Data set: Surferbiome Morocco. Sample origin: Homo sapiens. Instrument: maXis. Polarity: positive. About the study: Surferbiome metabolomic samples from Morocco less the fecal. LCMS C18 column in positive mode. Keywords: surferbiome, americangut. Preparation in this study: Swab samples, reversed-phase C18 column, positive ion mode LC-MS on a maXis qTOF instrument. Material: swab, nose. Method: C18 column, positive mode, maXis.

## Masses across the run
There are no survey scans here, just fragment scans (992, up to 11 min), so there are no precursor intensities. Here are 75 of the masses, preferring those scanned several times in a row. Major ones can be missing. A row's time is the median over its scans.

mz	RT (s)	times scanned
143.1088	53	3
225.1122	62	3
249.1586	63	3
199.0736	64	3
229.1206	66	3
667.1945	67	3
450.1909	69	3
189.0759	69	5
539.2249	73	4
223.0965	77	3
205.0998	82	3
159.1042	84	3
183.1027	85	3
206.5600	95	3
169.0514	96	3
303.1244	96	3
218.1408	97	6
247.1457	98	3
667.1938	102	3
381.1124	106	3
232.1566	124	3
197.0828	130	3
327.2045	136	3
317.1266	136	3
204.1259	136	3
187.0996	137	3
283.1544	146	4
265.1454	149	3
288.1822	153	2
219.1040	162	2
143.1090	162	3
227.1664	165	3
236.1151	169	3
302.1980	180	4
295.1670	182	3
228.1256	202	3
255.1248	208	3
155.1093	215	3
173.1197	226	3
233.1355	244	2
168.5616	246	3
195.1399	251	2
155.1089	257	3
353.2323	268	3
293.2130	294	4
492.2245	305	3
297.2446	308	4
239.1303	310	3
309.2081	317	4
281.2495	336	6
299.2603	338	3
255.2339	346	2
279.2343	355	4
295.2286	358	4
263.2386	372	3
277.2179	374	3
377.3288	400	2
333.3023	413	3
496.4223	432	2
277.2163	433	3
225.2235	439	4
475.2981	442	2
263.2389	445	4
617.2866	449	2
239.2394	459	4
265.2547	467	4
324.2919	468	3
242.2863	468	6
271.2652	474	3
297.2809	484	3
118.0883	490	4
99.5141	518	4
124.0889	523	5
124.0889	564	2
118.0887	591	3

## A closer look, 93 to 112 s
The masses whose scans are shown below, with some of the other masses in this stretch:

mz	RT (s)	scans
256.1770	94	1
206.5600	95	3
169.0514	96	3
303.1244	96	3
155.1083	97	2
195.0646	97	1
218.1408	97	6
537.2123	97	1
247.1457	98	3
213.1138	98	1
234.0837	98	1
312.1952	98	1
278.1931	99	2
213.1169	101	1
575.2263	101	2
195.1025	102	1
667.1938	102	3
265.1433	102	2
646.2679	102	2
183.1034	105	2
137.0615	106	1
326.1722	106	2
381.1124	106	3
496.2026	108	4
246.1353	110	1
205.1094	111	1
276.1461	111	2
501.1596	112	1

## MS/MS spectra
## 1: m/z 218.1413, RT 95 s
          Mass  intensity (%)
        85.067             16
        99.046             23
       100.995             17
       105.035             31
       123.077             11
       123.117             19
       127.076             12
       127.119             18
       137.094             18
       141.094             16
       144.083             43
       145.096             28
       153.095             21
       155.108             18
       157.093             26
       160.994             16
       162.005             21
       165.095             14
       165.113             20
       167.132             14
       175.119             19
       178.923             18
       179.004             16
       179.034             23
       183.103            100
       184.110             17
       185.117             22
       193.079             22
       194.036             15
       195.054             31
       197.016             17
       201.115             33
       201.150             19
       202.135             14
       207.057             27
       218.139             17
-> Best ion formula, uncertain: C10H20NO4+.

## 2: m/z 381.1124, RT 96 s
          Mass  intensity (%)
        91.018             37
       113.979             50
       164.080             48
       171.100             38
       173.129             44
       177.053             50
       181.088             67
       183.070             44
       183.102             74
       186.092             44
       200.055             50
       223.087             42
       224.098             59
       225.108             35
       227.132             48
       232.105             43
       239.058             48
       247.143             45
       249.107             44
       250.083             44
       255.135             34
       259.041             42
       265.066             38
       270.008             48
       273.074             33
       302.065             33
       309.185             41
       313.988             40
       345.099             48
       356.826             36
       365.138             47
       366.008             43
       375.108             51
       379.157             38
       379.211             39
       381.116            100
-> Formula candidates: C17H21N2O6S+, score 0.08. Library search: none.

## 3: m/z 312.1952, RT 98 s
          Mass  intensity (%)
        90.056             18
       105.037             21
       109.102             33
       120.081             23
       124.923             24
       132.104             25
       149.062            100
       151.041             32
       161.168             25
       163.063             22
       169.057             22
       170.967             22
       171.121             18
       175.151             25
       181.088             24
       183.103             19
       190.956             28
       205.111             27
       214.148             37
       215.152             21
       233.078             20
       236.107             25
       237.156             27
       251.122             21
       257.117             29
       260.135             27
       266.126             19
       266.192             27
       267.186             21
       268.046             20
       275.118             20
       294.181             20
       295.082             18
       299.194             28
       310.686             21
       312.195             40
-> Losses from the precursor: CH2O2 to 266.192. Small ions: 161.168 C8H21N2O+, 90.056 C3H8NO2+. Formula candidates: C15H26N3O4+, score 0.24. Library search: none.

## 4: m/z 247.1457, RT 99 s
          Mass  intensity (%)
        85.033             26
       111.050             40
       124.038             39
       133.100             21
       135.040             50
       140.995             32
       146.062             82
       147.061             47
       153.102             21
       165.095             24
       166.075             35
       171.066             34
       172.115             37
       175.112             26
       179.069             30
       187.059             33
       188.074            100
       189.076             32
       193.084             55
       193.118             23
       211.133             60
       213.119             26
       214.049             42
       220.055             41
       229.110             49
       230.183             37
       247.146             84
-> Best ion formula, uncertain: C14H19N2O2+. Much of the strong signal is not assigned to this ion.

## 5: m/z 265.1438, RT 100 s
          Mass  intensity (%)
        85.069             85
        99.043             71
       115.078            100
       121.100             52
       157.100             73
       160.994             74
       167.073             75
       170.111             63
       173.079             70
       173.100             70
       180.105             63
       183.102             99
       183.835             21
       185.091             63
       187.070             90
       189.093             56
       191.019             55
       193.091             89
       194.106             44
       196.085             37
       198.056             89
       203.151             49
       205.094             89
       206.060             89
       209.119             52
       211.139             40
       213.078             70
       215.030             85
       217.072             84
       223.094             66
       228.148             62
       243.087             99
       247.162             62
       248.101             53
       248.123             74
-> Best ion formula, uncertain: C15H21O4+. A better scan would help confirm this. Much of the strong signal is not assigned to this ion.

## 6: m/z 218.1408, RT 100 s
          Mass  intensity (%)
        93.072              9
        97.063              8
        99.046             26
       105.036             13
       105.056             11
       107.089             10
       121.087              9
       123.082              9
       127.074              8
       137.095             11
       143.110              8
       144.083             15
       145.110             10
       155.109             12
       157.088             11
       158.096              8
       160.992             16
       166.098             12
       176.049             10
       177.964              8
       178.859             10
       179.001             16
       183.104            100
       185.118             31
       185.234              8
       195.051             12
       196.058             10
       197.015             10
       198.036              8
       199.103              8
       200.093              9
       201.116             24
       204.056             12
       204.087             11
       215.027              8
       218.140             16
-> Best ion formula, uncertain: C10H20NO4+.
Peak formulas, by exact mass:
- 93.072: C7H9+
- 99.046: C5H7O2+
- 105.036: C7H5O+
- 105.056: C4H9O3+
- 121.087: C5H13O3+
- 123.082: C8H11O+
- 155.109: C9H15O2+
- 157.088: C8H13O3+
- 183.104: C10H15O3+
- 218.140: precursor

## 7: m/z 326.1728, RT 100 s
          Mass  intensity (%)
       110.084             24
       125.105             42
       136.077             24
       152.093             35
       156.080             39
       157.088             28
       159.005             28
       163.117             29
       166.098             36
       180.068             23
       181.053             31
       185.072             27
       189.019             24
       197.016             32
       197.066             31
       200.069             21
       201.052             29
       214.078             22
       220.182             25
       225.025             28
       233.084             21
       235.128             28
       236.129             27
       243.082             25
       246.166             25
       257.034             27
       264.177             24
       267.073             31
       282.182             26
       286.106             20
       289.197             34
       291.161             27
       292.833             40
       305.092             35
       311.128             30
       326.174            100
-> Losses from the precursor: CO2 to 282.182. No formula scored well. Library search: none.

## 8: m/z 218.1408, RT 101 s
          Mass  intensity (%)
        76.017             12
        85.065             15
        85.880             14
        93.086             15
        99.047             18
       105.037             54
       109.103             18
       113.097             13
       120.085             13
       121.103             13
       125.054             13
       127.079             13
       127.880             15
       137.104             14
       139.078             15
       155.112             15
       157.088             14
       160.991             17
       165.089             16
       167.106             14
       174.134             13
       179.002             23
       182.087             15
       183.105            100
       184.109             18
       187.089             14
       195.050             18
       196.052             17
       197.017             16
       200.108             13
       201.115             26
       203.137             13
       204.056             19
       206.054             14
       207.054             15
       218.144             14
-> Best ion formula, uncertain: C10H20NO4+. Much of the strong signal is not assigned to this ion.

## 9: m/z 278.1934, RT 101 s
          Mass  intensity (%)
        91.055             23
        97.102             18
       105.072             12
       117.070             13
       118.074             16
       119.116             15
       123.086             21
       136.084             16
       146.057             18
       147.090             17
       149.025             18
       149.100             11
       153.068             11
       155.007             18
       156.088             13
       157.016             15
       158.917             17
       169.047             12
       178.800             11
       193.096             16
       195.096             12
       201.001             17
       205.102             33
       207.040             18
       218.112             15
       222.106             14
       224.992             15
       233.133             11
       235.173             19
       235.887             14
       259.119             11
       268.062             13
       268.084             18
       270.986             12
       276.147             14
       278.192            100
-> Best ion formula, uncertain: C20H24N+. Much of the strong signal is not assigned to this ion.

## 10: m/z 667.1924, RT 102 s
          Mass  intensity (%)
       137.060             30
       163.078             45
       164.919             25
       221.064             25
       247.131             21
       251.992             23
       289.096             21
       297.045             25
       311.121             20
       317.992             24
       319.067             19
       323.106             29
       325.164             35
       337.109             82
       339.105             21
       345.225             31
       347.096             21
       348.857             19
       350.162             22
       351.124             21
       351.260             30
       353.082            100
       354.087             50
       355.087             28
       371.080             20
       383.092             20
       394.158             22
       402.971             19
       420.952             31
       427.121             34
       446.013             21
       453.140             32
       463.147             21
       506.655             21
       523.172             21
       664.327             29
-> Formula candidates: C22H39N2O19S+, score 0.16. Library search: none.

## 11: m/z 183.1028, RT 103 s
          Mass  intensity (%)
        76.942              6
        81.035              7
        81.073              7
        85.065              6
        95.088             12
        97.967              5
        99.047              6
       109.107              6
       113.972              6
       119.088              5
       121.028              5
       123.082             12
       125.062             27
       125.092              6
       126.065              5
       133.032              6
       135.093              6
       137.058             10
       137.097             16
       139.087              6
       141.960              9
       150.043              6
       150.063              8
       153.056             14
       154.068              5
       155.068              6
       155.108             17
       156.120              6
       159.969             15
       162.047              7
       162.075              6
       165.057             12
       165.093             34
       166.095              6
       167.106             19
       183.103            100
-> Ion formula C10H15O3+; adduct and structure open.

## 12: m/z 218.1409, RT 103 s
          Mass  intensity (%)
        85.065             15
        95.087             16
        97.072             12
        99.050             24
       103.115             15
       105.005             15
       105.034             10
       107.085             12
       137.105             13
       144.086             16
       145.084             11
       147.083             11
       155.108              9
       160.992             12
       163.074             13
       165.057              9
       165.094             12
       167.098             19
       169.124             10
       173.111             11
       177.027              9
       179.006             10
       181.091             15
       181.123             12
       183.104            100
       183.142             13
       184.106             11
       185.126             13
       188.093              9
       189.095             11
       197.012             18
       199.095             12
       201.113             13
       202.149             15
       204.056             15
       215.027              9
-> Best ion formula, uncertain: C10H20NO4+. Much of the strong signal is not assigned to this ion.

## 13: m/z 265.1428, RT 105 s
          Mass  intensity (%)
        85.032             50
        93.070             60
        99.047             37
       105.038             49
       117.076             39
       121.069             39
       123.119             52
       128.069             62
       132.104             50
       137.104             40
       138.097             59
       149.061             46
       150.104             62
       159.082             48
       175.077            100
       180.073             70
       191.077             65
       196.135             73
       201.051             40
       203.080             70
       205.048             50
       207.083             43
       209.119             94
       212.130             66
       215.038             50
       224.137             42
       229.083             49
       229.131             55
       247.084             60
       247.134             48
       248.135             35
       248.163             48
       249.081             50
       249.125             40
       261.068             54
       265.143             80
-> Best ion formula, uncertain: C15H21O4+. A better scan would help confirm this. Much of the strong signal is not assigned to this ion.

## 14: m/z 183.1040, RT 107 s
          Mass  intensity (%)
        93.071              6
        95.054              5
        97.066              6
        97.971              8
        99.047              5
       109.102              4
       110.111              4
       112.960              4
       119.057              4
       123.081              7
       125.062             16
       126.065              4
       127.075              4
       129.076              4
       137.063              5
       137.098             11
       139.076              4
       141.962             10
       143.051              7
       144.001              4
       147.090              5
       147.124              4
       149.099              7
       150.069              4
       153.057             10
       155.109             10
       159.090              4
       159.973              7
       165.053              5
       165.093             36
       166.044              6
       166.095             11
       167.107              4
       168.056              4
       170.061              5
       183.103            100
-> Best ion formula, uncertain: C10H15O3+.
Peak formulas, by exact mass:
- 93.071: C7H9+
- 97.066: C6H9O+
- 99.047: C5H7O2+
- 109.102: C8H13+
- 123.081: C8H11O+
- 125.062: C7H9O2+
- 127.075: C7H11O2+
- 137.098: C9H13O+
- 139.076: C8H11O2+
- 153.057: C8H9O3+
- 155.109: C9H15O2+
- 165.093: C10H13O2+
- 183.103: precursor

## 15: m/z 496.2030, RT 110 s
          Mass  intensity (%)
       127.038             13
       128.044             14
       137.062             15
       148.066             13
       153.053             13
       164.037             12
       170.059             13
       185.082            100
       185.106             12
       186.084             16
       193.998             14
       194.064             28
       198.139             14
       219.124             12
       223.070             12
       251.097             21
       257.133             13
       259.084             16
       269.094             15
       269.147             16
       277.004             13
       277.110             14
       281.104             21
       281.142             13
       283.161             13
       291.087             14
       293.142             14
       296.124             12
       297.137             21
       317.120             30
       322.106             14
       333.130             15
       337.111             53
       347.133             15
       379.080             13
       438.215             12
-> Best ion formula, uncertain: C20H34NO13+. A better scan would help confirm this.
Peak formulas, by exact mass:
- 137.062: C8H9O2+
- 164.037: C8H6NO3+
- 185.082: C9H13O4+
- 219.124: C10H19O5+
- 259.084: C11H15O7+
- 281.142: C15H21O5+
- 297.137: C15H21O6+
- 347.133: C15H23O9+

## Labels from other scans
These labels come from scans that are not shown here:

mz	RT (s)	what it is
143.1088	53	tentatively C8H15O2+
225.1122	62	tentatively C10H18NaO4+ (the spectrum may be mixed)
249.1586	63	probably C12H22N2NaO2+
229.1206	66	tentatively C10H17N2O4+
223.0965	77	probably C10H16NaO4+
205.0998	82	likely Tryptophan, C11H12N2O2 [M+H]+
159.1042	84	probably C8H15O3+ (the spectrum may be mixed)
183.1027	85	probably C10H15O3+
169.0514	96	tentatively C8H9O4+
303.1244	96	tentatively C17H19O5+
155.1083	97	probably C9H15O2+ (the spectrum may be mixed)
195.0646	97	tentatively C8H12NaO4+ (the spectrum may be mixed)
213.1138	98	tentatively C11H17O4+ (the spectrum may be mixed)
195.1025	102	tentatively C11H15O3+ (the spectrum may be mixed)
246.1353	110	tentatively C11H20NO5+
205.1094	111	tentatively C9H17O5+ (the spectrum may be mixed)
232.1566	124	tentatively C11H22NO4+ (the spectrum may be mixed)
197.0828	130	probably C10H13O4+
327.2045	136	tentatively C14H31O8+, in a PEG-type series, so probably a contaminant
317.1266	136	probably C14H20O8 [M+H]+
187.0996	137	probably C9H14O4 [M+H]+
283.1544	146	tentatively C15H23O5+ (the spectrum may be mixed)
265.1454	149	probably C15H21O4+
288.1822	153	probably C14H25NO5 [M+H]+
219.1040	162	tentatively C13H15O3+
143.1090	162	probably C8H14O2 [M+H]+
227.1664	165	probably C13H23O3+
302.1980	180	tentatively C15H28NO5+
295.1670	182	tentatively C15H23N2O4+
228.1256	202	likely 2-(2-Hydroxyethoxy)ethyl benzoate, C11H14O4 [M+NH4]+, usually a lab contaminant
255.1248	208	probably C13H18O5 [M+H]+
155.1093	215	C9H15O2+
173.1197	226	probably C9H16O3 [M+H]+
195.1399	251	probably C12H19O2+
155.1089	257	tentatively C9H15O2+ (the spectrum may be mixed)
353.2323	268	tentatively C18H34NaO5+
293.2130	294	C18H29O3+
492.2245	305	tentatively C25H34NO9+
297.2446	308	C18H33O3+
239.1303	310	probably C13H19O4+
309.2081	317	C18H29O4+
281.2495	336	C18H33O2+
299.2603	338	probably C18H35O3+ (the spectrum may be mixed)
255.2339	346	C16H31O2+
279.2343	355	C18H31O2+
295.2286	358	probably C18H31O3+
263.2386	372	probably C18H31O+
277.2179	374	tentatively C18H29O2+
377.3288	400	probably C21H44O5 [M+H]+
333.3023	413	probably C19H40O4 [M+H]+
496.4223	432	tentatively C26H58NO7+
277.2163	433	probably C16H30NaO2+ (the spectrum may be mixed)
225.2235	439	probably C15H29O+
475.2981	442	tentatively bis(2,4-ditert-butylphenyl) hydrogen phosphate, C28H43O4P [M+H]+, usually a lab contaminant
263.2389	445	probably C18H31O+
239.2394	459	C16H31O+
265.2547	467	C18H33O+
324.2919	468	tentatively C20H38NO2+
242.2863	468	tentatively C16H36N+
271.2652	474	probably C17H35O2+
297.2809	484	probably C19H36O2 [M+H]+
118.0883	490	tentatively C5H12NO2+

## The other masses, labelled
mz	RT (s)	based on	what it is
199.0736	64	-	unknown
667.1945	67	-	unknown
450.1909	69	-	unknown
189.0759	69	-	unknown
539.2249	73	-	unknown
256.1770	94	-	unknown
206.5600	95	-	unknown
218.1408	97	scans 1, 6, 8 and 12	tentatively C10H20NO4+
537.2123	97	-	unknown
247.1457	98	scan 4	tentatively C14H19N2O2+ (the spectrum may be mixed)
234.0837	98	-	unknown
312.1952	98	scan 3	unknown
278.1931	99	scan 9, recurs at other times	tentatively C20H24N+ (the spectrum may be mixed) (perhaps background, or a peak's tail)
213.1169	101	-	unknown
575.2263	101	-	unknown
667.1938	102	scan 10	unknown
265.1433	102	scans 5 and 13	tentatively C15H21O4+ (the spectrum may be mixed)
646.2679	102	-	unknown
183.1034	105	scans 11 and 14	probably C10H15O3+
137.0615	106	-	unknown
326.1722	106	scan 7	unknown
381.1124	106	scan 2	unknown
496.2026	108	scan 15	tentatively C20H34NO13+
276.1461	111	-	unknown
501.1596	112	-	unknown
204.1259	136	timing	probably [M+NH4]+ of the molecule that gives 187.0996 (C9H14O4)
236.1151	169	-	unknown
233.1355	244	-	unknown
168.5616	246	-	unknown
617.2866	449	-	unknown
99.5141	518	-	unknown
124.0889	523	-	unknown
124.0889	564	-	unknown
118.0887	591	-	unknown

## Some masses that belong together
- At 137 s, 2 masses probably come from one molecule, C9H14O4: 187.0996 [M+H]+ and 204.1259 [M+NH4]+.